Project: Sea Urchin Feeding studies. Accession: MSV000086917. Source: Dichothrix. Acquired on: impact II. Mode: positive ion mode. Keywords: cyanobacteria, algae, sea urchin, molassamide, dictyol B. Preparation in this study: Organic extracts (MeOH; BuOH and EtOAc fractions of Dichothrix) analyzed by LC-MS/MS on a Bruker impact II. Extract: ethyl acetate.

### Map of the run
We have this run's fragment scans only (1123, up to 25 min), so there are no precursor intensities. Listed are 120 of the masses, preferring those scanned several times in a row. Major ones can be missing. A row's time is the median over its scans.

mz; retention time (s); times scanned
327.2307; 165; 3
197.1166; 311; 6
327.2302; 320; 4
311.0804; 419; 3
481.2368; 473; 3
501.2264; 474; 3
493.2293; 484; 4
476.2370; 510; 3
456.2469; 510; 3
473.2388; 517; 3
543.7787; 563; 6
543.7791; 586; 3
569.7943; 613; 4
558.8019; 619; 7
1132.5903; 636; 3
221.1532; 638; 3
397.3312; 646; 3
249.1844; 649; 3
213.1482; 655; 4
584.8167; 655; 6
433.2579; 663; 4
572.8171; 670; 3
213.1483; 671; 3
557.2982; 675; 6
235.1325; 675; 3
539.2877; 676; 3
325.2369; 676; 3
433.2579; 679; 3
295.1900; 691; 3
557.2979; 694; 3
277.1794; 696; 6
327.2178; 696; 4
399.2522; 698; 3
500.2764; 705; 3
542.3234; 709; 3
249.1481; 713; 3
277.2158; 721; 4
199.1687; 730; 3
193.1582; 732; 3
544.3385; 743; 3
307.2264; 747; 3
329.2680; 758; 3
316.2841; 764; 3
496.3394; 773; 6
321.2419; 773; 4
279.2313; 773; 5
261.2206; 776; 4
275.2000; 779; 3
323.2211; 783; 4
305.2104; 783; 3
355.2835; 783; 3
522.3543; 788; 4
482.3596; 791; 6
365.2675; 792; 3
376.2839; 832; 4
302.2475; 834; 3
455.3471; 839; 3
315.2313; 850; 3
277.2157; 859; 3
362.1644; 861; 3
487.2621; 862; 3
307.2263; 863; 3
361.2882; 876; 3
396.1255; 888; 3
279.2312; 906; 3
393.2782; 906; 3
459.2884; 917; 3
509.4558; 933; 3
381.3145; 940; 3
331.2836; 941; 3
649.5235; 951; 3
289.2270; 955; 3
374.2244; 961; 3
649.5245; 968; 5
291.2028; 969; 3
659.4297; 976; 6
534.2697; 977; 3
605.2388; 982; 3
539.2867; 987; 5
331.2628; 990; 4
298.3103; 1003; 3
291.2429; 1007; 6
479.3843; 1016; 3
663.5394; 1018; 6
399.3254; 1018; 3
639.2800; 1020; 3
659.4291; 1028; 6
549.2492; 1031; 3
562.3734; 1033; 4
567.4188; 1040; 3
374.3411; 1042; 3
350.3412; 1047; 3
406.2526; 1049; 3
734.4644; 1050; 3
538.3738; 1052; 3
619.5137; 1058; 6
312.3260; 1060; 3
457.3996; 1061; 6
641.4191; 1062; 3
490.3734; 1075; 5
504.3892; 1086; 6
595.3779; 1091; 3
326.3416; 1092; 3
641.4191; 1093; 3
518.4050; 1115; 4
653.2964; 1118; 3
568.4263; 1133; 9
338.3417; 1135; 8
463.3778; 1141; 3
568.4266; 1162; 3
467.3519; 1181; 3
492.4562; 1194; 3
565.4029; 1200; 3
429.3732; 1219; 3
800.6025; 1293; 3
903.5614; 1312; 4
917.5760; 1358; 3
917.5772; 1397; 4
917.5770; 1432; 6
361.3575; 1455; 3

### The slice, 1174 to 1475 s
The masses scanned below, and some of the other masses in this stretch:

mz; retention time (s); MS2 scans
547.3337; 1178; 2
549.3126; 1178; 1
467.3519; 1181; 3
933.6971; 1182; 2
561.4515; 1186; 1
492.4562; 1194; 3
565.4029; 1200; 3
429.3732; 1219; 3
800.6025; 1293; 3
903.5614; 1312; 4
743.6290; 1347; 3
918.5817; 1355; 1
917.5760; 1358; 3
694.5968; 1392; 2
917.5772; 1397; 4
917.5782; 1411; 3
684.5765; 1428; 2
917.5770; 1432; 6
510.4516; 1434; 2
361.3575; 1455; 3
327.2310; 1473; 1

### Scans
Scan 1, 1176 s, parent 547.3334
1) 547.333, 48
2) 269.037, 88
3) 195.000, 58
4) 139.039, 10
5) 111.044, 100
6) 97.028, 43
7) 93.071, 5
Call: Fragments with one fitting formula: 139.039 C7H7O3+, 111.044 C6H7O2+, 97.028 C5H5O2+. Candidate ion formulas, none certain: C28H48N2NaO7+, score 0.15.

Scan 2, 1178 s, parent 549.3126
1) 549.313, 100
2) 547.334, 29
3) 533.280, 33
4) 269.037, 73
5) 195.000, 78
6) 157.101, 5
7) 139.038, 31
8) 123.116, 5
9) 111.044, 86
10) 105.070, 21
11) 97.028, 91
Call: Fragments with one fitting formula: 139.038 C7H7O3+, 123.116 C9H15+, 111.044 C6H7O2+, 105.070 C8H9+, 97.028 C5H5O2+.

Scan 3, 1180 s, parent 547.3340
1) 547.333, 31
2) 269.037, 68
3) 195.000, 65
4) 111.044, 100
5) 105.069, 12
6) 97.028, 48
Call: Candidate ion formulas, none certain: C28H48N2NaO7+, score 0.52. If right, neutral C28H48N2O7, [M+Na]+. Assuming C28H48N2NaO7+: peaks explained: 195.000 C5H4N2NaO5+, 111.044 C6H7O2+, 105.069 C8H9+, 97.028 C5H5O2+.

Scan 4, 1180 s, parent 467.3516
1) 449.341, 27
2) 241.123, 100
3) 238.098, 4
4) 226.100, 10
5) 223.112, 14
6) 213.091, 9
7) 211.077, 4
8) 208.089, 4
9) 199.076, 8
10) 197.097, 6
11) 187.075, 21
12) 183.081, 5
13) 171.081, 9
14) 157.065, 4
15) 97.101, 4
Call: Ion formula C31H47O3+; adduct and structure open.

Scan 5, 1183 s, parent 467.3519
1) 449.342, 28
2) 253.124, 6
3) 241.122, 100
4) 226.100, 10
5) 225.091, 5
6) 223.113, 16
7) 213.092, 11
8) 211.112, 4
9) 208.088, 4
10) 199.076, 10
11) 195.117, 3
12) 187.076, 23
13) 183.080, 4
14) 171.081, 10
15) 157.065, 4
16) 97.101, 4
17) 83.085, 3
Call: Ion formula C31H47O3+; adduct and structure open. Estimated probability 0.97. Class: Prenol lipids.
Peak assignments:
  m/z 171.081 C12H11O+
  m/z 183.080 C13H11O+
  m/z 187.076 C12H11O2+
  m/z 199.076 C13H11O2+
  m/z 225.091 C15H13O2+
  m/z 241.122 C16H17O2+
  m/z 449.342 C31H45O2+ (H2O lost)
Structure candidates for C31H46O3 [M+H]+, most likely first:
  CC(=CCC1=C(C)C(=O)c2ccccc2C1=O)CC(O)CC(C)CCCC(C)CCCC(C)C, p=16%
  Phytonadione epoxide, (E,2S,3R)-, CC(=CCC12OC1(C)C(=O)c1ccccc1C2=O)CCCC(C)CCCC(C)CCCC(C)C, p=14%
  omega-hydroxyphylloquinone, CC(=CCC1=C(C)C(=O)c2ccccc2C1=O)CCCC(C)CCCC(C)CCCC(C)CO, p=11%
  something else, p=59%

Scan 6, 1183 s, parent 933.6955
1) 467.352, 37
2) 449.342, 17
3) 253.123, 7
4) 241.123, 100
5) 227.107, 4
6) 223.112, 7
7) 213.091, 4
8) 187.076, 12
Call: Tentative composition C62H93O6+. Another ion of the same compound would help confirm this.

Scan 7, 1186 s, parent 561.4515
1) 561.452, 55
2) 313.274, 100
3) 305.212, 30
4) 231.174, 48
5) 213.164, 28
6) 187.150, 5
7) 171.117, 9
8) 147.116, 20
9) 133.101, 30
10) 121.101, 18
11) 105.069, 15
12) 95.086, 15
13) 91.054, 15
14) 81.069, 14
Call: Tentative composition C35H61O5+. Estimated probability 0.87.
Peak assignments:
  m/z 81.069 C6H9+
  m/z 91.054 C7H7+
  m/z 95.086 C7H11+
  m/z 105.069 C8H9+
  m/z 121.101 C9H13+
  m/z 133.101 C10H13+
  m/z 147.116 C11H15+
  m/z 171.117 C13H15+
  m/z 213.164 C16H21+
  m/z 231.174 C16H23O+
  m/z 561.452 C35H61O5+ precursor

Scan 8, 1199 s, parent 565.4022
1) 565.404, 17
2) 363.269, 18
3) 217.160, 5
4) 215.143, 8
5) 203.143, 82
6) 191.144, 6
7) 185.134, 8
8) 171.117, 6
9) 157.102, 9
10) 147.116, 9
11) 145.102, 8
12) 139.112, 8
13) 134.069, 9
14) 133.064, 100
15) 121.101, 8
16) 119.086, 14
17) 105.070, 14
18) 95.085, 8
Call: Likely Canthaxanthin (Euglenanone), CC(C=CC=C(C)C=CC1=C(C)C(=O)CCC1(C)C)=CC=CC=C(C)C=CC=C(C)C=CC1=C(C)C(=O)CCC1(C)C (C40H52O2, [M+H]+). Estimated probability 0.72. Class: Prenol lipids.
Peak assignments:
  m/z 95.085 C7H11+
  m/z 105.070 C8H9+
  m/z 119.086 C9H11+
  m/z 121.101 C9H13+
  m/z 133.064 C9H9O+
  m/z 139.112 C9H15O+ (piece *C1=C(C)C(=O)CCC1(C)C)
  m/z 145.102 C11H13+
  m/z 147.116 C11H15+
  m/z 171.117 C13H15+
  m/z 203.143 C14H19O+ (piece *C=C(C)C=CC1=C(C)C(=O)CCC1(C)C)
  m/z 215.143 C15H19O+
  m/z 565.404 C40H53O2+ precursor
Structure candidates for C40H52O2 [M+H]+, most likely first:
  Canthaxanthin (Euglenanone), CC(C=CC=C(C)C=CC1=C(C)C(=O)CCC1(C)C)=CC=CC=C(C)C=CC=C(C)C=CC1=C(C)C(=O)CCC1(C)C, p=72%
  CC(C=CC=C(C)C=CC1=CC(=O)C(C)CC1(C)C)=CC=CC=C(C)C=CC=C(C)C=CC1=C(C)C(=O)CCC1(C)C, p=5%
  CC(C=CC=C(C)C=CC1=C(C)C(=O)CCC1(C)C)=CC=CC=C(C)C=CC=C(C)C=CC1C=C(C)C(=O)CC1(C)C, p=3%
  something else, p=20%

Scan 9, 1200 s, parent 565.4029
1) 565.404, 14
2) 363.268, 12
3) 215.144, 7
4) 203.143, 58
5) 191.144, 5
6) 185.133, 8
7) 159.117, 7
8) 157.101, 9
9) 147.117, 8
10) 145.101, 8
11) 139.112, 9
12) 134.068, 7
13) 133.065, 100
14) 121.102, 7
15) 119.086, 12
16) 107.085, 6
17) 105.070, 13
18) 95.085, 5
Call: Likely Canthaxanthin (Euglenanone), CC(C=CC=C(C)C=CC1=C(C)C(=O)CCC1(C)C)=CC=CC=C(C)C=CC=C(C)C=CC1=C(C)C(=O)CCC1(C)C (C40H52O2, [M+H]+). Estimated probability 0.73. Class: Prenol lipids.
Peak assignments:
  m/z 95.085 C7H11+
  m/z 105.070 C8H9+
  m/z 107.085 C8H11+
  m/z 119.086 C9H11+
  m/z 121.102 C9H13+
  m/z 133.065 C9H9O+
  m/z 139.112 C9H15O+ (piece *C1=C(C)C(=O)CCC1(C)C)
  m/z 145.101 C11H13+
  m/z 147.117 C11H15+
  m/z 157.101 C12H13+
  m/z 159.117 C12H15+
  m/z 363.268 C26H35O+
  m/z 565.404 C40H53O2+ precursor
Structure candidates for C40H52O2 [M+H]+, most likely first:
  Canthaxanthin (Euglenanone), CC(C=CC=C(C)C=CC1=C(C)C(=O)CCC1(C)C)=CC=CC=C(C)C=CC=C(C)C=CC1=C(C)C(=O)CCC1(C)C, p=73%
  CC(C=CC=C(C)C=CC1=CC(=O)C(C)CC1(C)C)=CC=CC=C(C)C=CC=C(C)C=CC1=C(C)C(=O)CCC1(C)C, p=5%
  CC(C=CC=C(C)C=CC1=C(C)C(=O)CCC1(C)C)=CC=CC=C(C)C=CC=C(C)C=CC1C=C(C)C(=O)CC1(C)C, p=3%
  something else, p=19%

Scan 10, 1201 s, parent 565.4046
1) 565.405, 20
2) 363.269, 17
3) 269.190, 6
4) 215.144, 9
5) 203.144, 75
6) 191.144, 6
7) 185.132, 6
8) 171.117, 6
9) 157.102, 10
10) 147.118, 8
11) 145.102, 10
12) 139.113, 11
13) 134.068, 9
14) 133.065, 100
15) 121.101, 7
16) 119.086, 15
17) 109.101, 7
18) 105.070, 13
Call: Fragments with one fitting formula: 171.117 C13H15+, 121.101 C9H13+, 109.101 C8H13+, 105.070 C8H9+.

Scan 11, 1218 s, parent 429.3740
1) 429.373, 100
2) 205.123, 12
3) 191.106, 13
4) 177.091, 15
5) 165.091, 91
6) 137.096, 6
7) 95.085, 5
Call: C29H49O2+; most likely C29H48O2 as [M+H]+. No structure assigned. Estimated probability 0.81. Class: Prenol lipids.
Peak assignments:
  m/z 95.085 C7H11+
  m/z 137.096 C9H13O+
  m/z 165.091 C10H13O2+
  m/z 177.091 C11H13O2+
  m/z 191.106 C12H15O2+
  m/z 205.123 C13H17O2+
  m/z 429.373 C29H49O2+ precursor
Structure candidates for C29H48O2 [M+H]+, most likely first:
  Cc1c(C)c2c(c(C)c1O)CCC(C)(C=CCC(C)CCCC(C)CCCC(C)C)O2, p=19%
  Cc1c(C)c2c(c(C)c1O)CCC(C)(CCCC(C)CCCC(C)CCC1CC1C)O2, p=5%
  C=C(C)C(CCC(C)CCCC(C)C)CCC1(C)CCc2c(C)c(O)c(C)c(C)c2O1, p=4%
  CCCCCCCCCCCCCC=CCC1(C)CCc2c(C)c(O)c(C)c(C)c2O1, p=3%
  something else, p=69%

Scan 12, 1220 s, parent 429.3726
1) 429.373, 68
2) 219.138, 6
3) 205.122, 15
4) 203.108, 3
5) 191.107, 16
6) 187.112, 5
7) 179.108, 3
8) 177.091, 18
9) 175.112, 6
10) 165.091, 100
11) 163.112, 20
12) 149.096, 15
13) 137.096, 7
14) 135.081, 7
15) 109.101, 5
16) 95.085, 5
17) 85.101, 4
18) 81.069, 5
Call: Ion formula C29H49O2+; adduct and structure open. Estimated probability 0.98. Class: Prenol lipids.
Peak assignments:
  m/z 81.069 C6H9+
  m/z 95.085 C7H11+
  m/z 109.101 C8H13+
  m/z 135.081 C9H11O+
  m/z 137.096 C9H13O+
  m/z 149.096 C10H13O+
  m/z 163.112 C11H15O+
  m/z 165.091 C10H13O2+
  m/z 175.112 C12H15O+
  m/z 177.091 C11H13O2+
  m/z 191.107 C12H15O2+
  m/z 205.122 C13H17O2+
  m/z 219.138 C14H19O2+
  m/z 429.373 C29H49O2+ precursor
Structure candidates for C29H48O2 [M+H]+, most likely first:
  Cc1c(C)c2c(c(C)c1O)CCC(C)(C=CCC(C)CCCC(C)CCCC(C)C)O2, p=26%
  something else, p=74%

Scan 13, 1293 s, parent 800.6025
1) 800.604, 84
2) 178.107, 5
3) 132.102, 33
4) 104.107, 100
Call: Tentative composition C48H82NO8+.
Peak assignments:
  m/z 104.107 C5H14NO+
  m/z 132.102 C6H14NO2+
  m/z 178.107 C7H16NO4+
  m/z 800.604 C48H82NO8+ precursor

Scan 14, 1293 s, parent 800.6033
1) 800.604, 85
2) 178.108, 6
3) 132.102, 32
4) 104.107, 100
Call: Tentative composition C48H82NO8+.
Peak assignments:
  m/z 104.107 C5H14NO+
  m/z 132.102 C6H14NO2+
  m/z 800.604 C48H82NO8+ precursor

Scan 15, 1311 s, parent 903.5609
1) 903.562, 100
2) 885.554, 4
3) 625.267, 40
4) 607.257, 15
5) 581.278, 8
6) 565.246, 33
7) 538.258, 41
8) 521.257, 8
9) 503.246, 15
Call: Tentatively C=Cc1c(C)c2cc3nc(c4c5nc(cc6[nH]c(cc1[nH]2)c(C)c6CC)C(C)=C5C(=O)OC4(O)C(=O)OC)C(CCC(=O)OCC=C(C)CCCC(C)CCCC(C)CCCC(C)C)C3C or a related isomer (C55H74N4O7, [M+H]+). Estimated probability 0.60.
Peak assignments:
  m/z 503.246 C34H33NO3+•
  m/z 538.258 C34H36NO5+
  m/z 565.246 C35H35NO6+•
  m/z 607.257 C37H37NO7+•
  m/z 903.562 C55H75N4O7+ precursor

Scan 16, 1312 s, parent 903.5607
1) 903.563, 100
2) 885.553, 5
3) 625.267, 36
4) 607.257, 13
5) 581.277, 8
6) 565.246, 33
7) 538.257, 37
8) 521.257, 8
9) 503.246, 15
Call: Tentatively C=Cc1c(C)c2cc3nc(c4c5nc(cc6[nH]c(cc1[nH]2)c(C)c6CC)C(C)=C5C(=O)OC4(O)C(=O)OC)C(CCC(=O)OCC=C(C)CCCC(C)CCCC(C)CCCC(C)C)C3C or a related isomer (C55H74N4O7, [M+H]+). Estimated probability 0.60. Class: Tetrapyrroles and derivatives.
Peak assignments:
  m/z 503.246 C34H33NO3+•
  m/z 538.257 C34H36NO5+
  m/z 565.246 C35H35NO6+•
  m/z 581.277 C36H39NO6+•
  m/z 607.257 C37H37NO7+•
  m/z 885.553 C55H73N4O6+ (H2O lost)
  m/z 903.563 C55H75N4O7+ precursor

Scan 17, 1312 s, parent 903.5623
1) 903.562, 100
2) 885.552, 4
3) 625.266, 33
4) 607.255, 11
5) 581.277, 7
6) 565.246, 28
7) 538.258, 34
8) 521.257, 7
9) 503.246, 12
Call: Tentatively C=Cc1c(C)c2cc3nc(c4c5nc(cc6[nH]c(cc1[nH]2)c(C)c6CC)C(C)=C5C(=O)OC4(O)C(=O)OC)C(CCC(=O)OCC=C(C)CCCC(C)CCCC(C)CCCC(C)C)C3C or a related isomer (C55H74N4O7, [M+H]+). Estimated probability 0.60. Class: Tetrapyrroles and derivatives.
Peak assignments:
  m/z 503.246 C34H33NO3+•
  m/z 521.257 C34H35NO4+•
  m/z 538.258 C34H36NO5+
  m/z 565.246 C35H35NO6+•
  m/z 581.277 C36H39NO6+•
  m/z 625.266 C35H37N4O7+
  m/z 885.552 C55H73N4O6+ (H2O lost)
  m/z 903.562 C55H75N4O7+ precursor

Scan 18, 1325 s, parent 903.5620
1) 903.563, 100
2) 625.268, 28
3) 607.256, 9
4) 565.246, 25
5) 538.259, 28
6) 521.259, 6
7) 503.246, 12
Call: Tentatively C=Cc1c(C)c2cc3nc(c4c5nc(cc6[nH]c(cc1[nH]2)c(C)c6CC)C(C)=C5C(=O)OC4(O)C(=O)OC)C(CCC(=O)OCC=C(C)CCCC(C)CCCC(C)CCCC(C)C)C3C or a related isomer (C55H74N4O7, [M+H]+). Estimated probability 0.63.
Peak assignments:
  m/z 503.246 C34H33NO3+•
  m/z 538.259 C34H36NO5+
  m/z 565.246 C35H35NO6+•
  m/z 607.256 C37H37NO7+•
  m/z 903.563 C55H75N4O7+ precursor

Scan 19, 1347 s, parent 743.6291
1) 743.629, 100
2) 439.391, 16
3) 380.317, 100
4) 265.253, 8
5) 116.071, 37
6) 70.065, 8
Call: Fragments with one fitting formula: 116.071 C5H10NO2+, 70.065 C4H8N+. Candidate ion formulas, none certain: C46H83N2O5+, score 0.24.

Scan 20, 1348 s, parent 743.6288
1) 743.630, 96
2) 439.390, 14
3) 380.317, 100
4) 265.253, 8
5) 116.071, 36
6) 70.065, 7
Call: Fragments with one fitting formula: 116.071 C5H10NO2+, 70.065 C4H8N+.

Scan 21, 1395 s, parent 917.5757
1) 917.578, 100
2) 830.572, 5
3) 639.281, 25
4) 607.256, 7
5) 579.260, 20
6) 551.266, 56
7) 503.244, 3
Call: Tentative composition C56H77N4O7+. Estimated probability 0.63.
Peak assignments:
  m/z 551.266 C35H37NO5+•
  m/z 607.256 C37H37NO7+•
  m/z 639.281 C36H39N4O7+
  m/z 830.572 C55H76NO5+ (CHN3O2 lost)
  m/z 917.578 C56H77N4O7+ precursor
Structure candidates for C56H76N4O7 [M+H]+, most likely first:
  C=Cc1c(C)c2cc3nc(c4c5nc(cc6[nH]c(cc1[nH]2)c(C)c6CC)C(C)=C5C(=O)OC4(OC)C(=O)OC)C(CCC(=O)OCC=C(C)CCCC(C)CCCC(C)CCCC(C)C)C3C, p=28%
  C=Cc1c2[nH]c(c1C)C=C1N=C(C(=C(O)C(=O)OC)C3=NC(=CC4=NC(=C2)C(C)=C4CC)C(C)=C3C(=O)OC)C(CCC(=O)OCC=C(C)CCCC(C)CCCC(C)CCCC(C)C)C1C, p=3%
  something else, p=69%

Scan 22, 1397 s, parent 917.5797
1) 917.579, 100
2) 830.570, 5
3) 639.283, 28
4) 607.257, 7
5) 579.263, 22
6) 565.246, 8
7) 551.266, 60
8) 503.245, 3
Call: Tentative composition C56H77N4O7+. Estimated probability 0.63.
Peak assignments:
  m/z 565.246 C35H35NO6+•
  m/z 607.257 C37H37NO7+•
  m/z 830.570 C55H76NO5+ (CHN3O2 lost)
  m/z 917.579 C56H77N4O7+ precursor
Structure candidates for C56H76N4O7 [M+H]+, most likely first:
  C=Cc1c(C)c2cc3nc(c4c5nc(cc6[nH]c(cc1[nH]2)c(C)c6CC)C(C)=C5C(=O)OC4(OC)C(=O)OC)C(CCC(=O)OCC=C(C)CCCC(C)CCCC(C)CCCC(C)C)C3C, p=28%
  C=Cc1c2[nH]c(c1C)C=C1N=C(C(=C(O)C(=O)OC)C3=NC(=CC4=NC(=C2)C(C)=C4CC)C(C)=C3C(=O)OC)C(CCC(=O)OCC=C(C)CCCC(C)CCCC(C)CCCC(C)C)C1C, p=3%
  something else, p=69%

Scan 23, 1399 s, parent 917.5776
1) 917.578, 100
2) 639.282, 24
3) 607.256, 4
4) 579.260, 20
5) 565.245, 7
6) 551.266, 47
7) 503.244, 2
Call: Tentative composition C56H77N4O7+. Estimated probability 0.63.
Peak assignments:
  m/z 579.260 C34H35N4O5+
  m/z 639.282 C36H39N4O7+
  m/z 917.578 C56H77N4O7+ precursor
Structure candidates for C56H76N4O7 [M+H]+, most likely first:
  C=Cc1c(C)c2cc3nc(c4c5nc(cc6[nH]c(cc1[nH]2)c(C)c6CC)C(C)=C5C(=O)OC4(OC)C(=O)OC)C(CCC(=O)OCC=C(C)CCCC(C)CCCC(C)CCCC(C)C)C3C, p=28%
  C=Cc1c2[nH]c(c1C)C=C1N=C(C(=C(O)C(=O)OC)C3=NC(=CC4=NC(=C2)C(C)=C4CC)C(C)=C3C(=O)OC)C(CCC(=O)OCC=C(C)CCCC(C)CCCC(C)CCCC(C)C)C1C, p=3%
  something else, p=69%

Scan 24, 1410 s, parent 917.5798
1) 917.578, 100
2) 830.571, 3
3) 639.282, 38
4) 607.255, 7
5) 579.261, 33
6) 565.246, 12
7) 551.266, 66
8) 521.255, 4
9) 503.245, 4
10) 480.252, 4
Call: Tentative composition C56H77N4O7+. Estimated probability 0.63.
Peak assignments:
  m/z 480.252 C32H34NO3+
  m/z 503.245 C37H31N2+
  m/z 551.266 C35H37NO5+•
  m/z 565.246 C35H35NO6+•
  m/z 579.261 C36H37NO6+•
  m/z 830.571 C55H76NO5+ (CHN3O2 lost)
  m/z 917.578 C56H77N4O7+ precursor
Structure candidates for C56H76N4O7 [M+H]+, most likely first:
  C=Cc1c(C)c2cc3nc(c4c5nc(cc6[nH]c(cc1[nH]2)c(C)c6CC)C(C)=C5C(=O)OC4(OC)C(=O)OC)C(CCC(=O)OCC=C(C)CCCC(C)CCCC(C)CCCC(C)C)C3C, p=29%
  C=Cc1c2[nH]c(c1C)C=C1N=C(C(=C(O)C(=O)OC)C3=NC(=CC4=NC(=C2)C(C)=C4CC)C(C)=C3C(=O)OC)C(CCC(=O)OCC=C(C)CCCC(C)CCCC(C)CCCC(C)C)C1C, p=3%
  something else, p=68%

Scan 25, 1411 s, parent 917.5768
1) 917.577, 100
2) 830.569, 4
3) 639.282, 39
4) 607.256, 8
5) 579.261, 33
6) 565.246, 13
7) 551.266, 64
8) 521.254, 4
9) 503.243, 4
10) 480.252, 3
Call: Tentative composition C56H77N4O7+. Estimated probability 0.63.
Peak assignments:
  m/z 480.252 C32H34NO3+
  m/z 565.246 C35H35NO6+•
  m/z 607.256 C37H37NO7+•
  m/z 639.282 C36H39N4O7+
  m/z 917.577 C56H77N4O7+ precursor
Structure candidates for C56H76N4O7 [M+H]+, most likely first:
  C=Cc1c(C)c2cc3nc(c4c5nc(cc6[nH]c(cc1[nH]2)c(C)c6CC)C(C)=C5C(=O)OC4(OC)C(=O)OC)C(CCC(=O)OCC=C(C)CCCC(C)CCCC(C)CCCC(C)C)C3C, p=28%
  C=Cc1c2[nH]c(c1C)C=C1N=C(C(=C(O)C(=O)OC)C3=NC(=CC4=NC(=C2)C(C)=C4CC)C(C)=C3C(=O)OC)C(CCC(=O)OCC=C(C)CCCC(C)CCCC(C)CCCC(C)C)C1C, p=3%
  something else, p=69%

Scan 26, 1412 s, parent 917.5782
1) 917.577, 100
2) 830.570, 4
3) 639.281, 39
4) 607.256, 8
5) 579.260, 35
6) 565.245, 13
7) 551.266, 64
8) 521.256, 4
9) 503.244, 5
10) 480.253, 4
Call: Tentative composition C56H77N4O7+. Estimated probability 0.63.
Peak assignments:
  m/z 480.253 C32H34NO3+
  m/z 639.281 C36H39N4O7+
  m/z 830.570 C55H76NO5+ (CHN3O2 lost)
  m/z 917.577 C56H77N4O7+ precursor
Structure candidates for C56H76N4O7 [M+H]+, most likely first:
  C=Cc1c(C)c2cc3nc(c4c5nc(cc6[nH]c(cc1[nH]2)c(C)c6CC)C(C)=C5C(=O)OC4(OC)C(=O)OC)C(CCC(=O)OCC=C(C)CCCC(C)CCCC(C)CCCC(C)C)C3C, p=29%
  C=Cc1c2[nH]c(c1C)C=C1N=C(C(=C(O)C(=O)OC)C3=NC(=CC4=NC(=C2)C(C)=C4CC)C(C)=C3C(=O)OC)C(CCC(=O)OCC=C(C)CCCC(C)CCCC(C)CCCC(C)C)C1C, p=3%
  something else, p=68%

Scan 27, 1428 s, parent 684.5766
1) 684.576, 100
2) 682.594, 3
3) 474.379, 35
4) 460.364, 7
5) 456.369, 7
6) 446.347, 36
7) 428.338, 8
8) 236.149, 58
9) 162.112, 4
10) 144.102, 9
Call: Level 3: DGTS 30:0 | C40H77NO7 | [M+H]+.
Peak assignments:
  m/z 144.102 C7H14NO2+
  m/z 162.112 C7H16NO3+
  m/z 236.149 C10H22NO5+
  m/z 428.338 C24H46NO5+
  m/z 446.347 C24H48NO6+
  m/z 456.369 C26H50NO5+
  m/z 460.364 C25H50NO6+
  m/z 474.379 C26H52NO6+
  m/z 684.576 C40H78NO7+ precursor

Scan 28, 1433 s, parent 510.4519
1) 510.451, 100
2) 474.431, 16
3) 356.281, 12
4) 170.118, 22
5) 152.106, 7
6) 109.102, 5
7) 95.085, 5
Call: Losses from the precursor: 2 H2O to 474.431. Fragments with one fitting formula: 95.085 C7H11+.

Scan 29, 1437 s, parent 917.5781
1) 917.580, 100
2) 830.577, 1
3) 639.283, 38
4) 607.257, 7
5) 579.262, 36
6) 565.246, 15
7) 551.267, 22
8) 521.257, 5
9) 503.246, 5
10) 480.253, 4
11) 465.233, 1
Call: Tentative composition C56H77N4O7+. Estimated probability 0.63.
Peak assignments:
  m/z 480.253 C32H34NO3+
  m/z 503.246 C37H31N2+
  m/z 521.257 C34H35NO4+•
  m/z 551.267 C35H37NO5+•
  m/z 565.246 C35H35NO6+•
  m/z 579.262 C36H37NO6+•
  m/z 607.257 C37H37NO7+•
  m/z 917.580 C56H77N4O7+ precursor
Structure candidates for C56H76N4O7 [M+H]+, most likely first:
  C=Cc1c(C)c2cc3nc(c4c5nc(cc6[nH]c(cc1[nH]2)c(C)c6CC)C(C)=C5C(=O)OC4(OC)C(=O)OC)C(CCC(=O)OCC=C(C)CCCC(C)CCCC(C)CCCC(C)C)C3C, p=21%
  C=Cc1c2[nH]c(c1C)C=C1N=C(C(=C(O)C(=O)OC)C3=NC(=CC4=NC(=C2)C(C)=C4CC)C(C)=C3C(=O)OC)C(CCC(=O)OCC=C(C)CCCC(C)CCCC(C)CCCC(C)C)C1C, p=3%
  something else, p=76%

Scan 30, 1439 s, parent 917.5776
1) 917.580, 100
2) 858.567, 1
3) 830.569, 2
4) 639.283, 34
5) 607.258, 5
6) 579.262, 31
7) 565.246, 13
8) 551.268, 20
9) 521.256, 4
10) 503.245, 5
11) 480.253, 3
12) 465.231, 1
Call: Tentative composition C56H77N4O7+.

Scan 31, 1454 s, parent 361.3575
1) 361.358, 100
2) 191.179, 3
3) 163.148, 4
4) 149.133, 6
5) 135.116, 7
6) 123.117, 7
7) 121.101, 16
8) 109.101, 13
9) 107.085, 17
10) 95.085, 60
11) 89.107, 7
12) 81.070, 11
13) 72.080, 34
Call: Ion formula C24H45N2+; adduct and structure open. Estimated probability 0.99.
Peak assignments:
  m/z 72.080 C4H10N+
  m/z 81.070 C6H9+
  m/z 89.107 C4H13N2+
  m/z 95.085 C7H11+
  m/z 107.085 C8H11+
  m/z 109.101 C8H13+
  m/z 121.101 C9H13+
  m/z 123.117 C9H15+
  m/z 135.116 C10H15+
  m/z 149.133 C11H17+
  m/z 163.148 C12H19+
  m/z 191.179 C14H23+
  m/z 361.358 C24H45N2+ precursor

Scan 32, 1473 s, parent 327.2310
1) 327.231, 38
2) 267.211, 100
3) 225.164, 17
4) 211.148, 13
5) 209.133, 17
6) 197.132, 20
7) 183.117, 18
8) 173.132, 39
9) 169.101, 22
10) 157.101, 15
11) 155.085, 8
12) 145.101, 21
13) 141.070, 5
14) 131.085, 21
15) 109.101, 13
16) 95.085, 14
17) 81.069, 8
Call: Ion formula C22H31O2+; adduct and structure open. Estimated probability 1.00.
Peak assignments:
  m/z 81.069 C6H9+
  m/z 95.085 C7H11+
  m/z 109.101 C8H13+
  m/z 131.085 C10H11+
  m/z 141.070 C11H9+
  m/z 145.101 C11H13+
  m/z 155.085 C12H11+
  m/z 157.101 C12H13+
  m/z 169.101 C13H13+
  m/z 173.132 C13H17+
  m/z 183.117 C14H15+
  m/z 197.132 C15H17+
  m/z 211.148 C16H19+
  m/z 225.164 C17H21+
  m/z 267.211 C20H27+ (C2H4O2 lost)
  m/z 327.231 C22H31O2+ precursor

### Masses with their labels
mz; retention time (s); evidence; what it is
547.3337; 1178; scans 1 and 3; unassigned
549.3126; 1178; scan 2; unassigned
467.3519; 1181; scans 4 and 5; probably C31H47O3+
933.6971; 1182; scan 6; tentatively C62H93O6+
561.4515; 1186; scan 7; tentatively C35H61O5+
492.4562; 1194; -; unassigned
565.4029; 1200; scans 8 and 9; likely Canthaxanthin (Euglenanone), C40H52O2 [M+H]+
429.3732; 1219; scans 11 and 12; probably C29H48O2 [M+H]+
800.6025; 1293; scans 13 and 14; tentatively C48H82NO8+
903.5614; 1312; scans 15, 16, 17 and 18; tentatively C=Cc1c(C)c2cc3nc(c4c5nc(cc6[nH]c(cc1[nH]2)c(C)c6CC)C(C)=C5C(=O)OC4(O)C(=O)OC)C(CCC(=O)OCC=C(C)CCCC(C)CCCC(C)CCCC(C)C)C3C or an isomer, C55H74N4O7 [M+H]+
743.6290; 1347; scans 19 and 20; unassigned
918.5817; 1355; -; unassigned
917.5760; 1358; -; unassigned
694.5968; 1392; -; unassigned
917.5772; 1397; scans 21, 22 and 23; tentatively C56H77N4O7+
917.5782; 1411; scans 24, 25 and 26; tentatively C56H77N4O7+
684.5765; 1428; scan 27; DGTS 30:0, C40H77NO7 [M+H]+
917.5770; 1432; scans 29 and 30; tentatively C56H77N4O7+
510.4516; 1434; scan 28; unassigned
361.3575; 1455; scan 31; C24H45N2+
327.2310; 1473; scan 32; C22H31O2+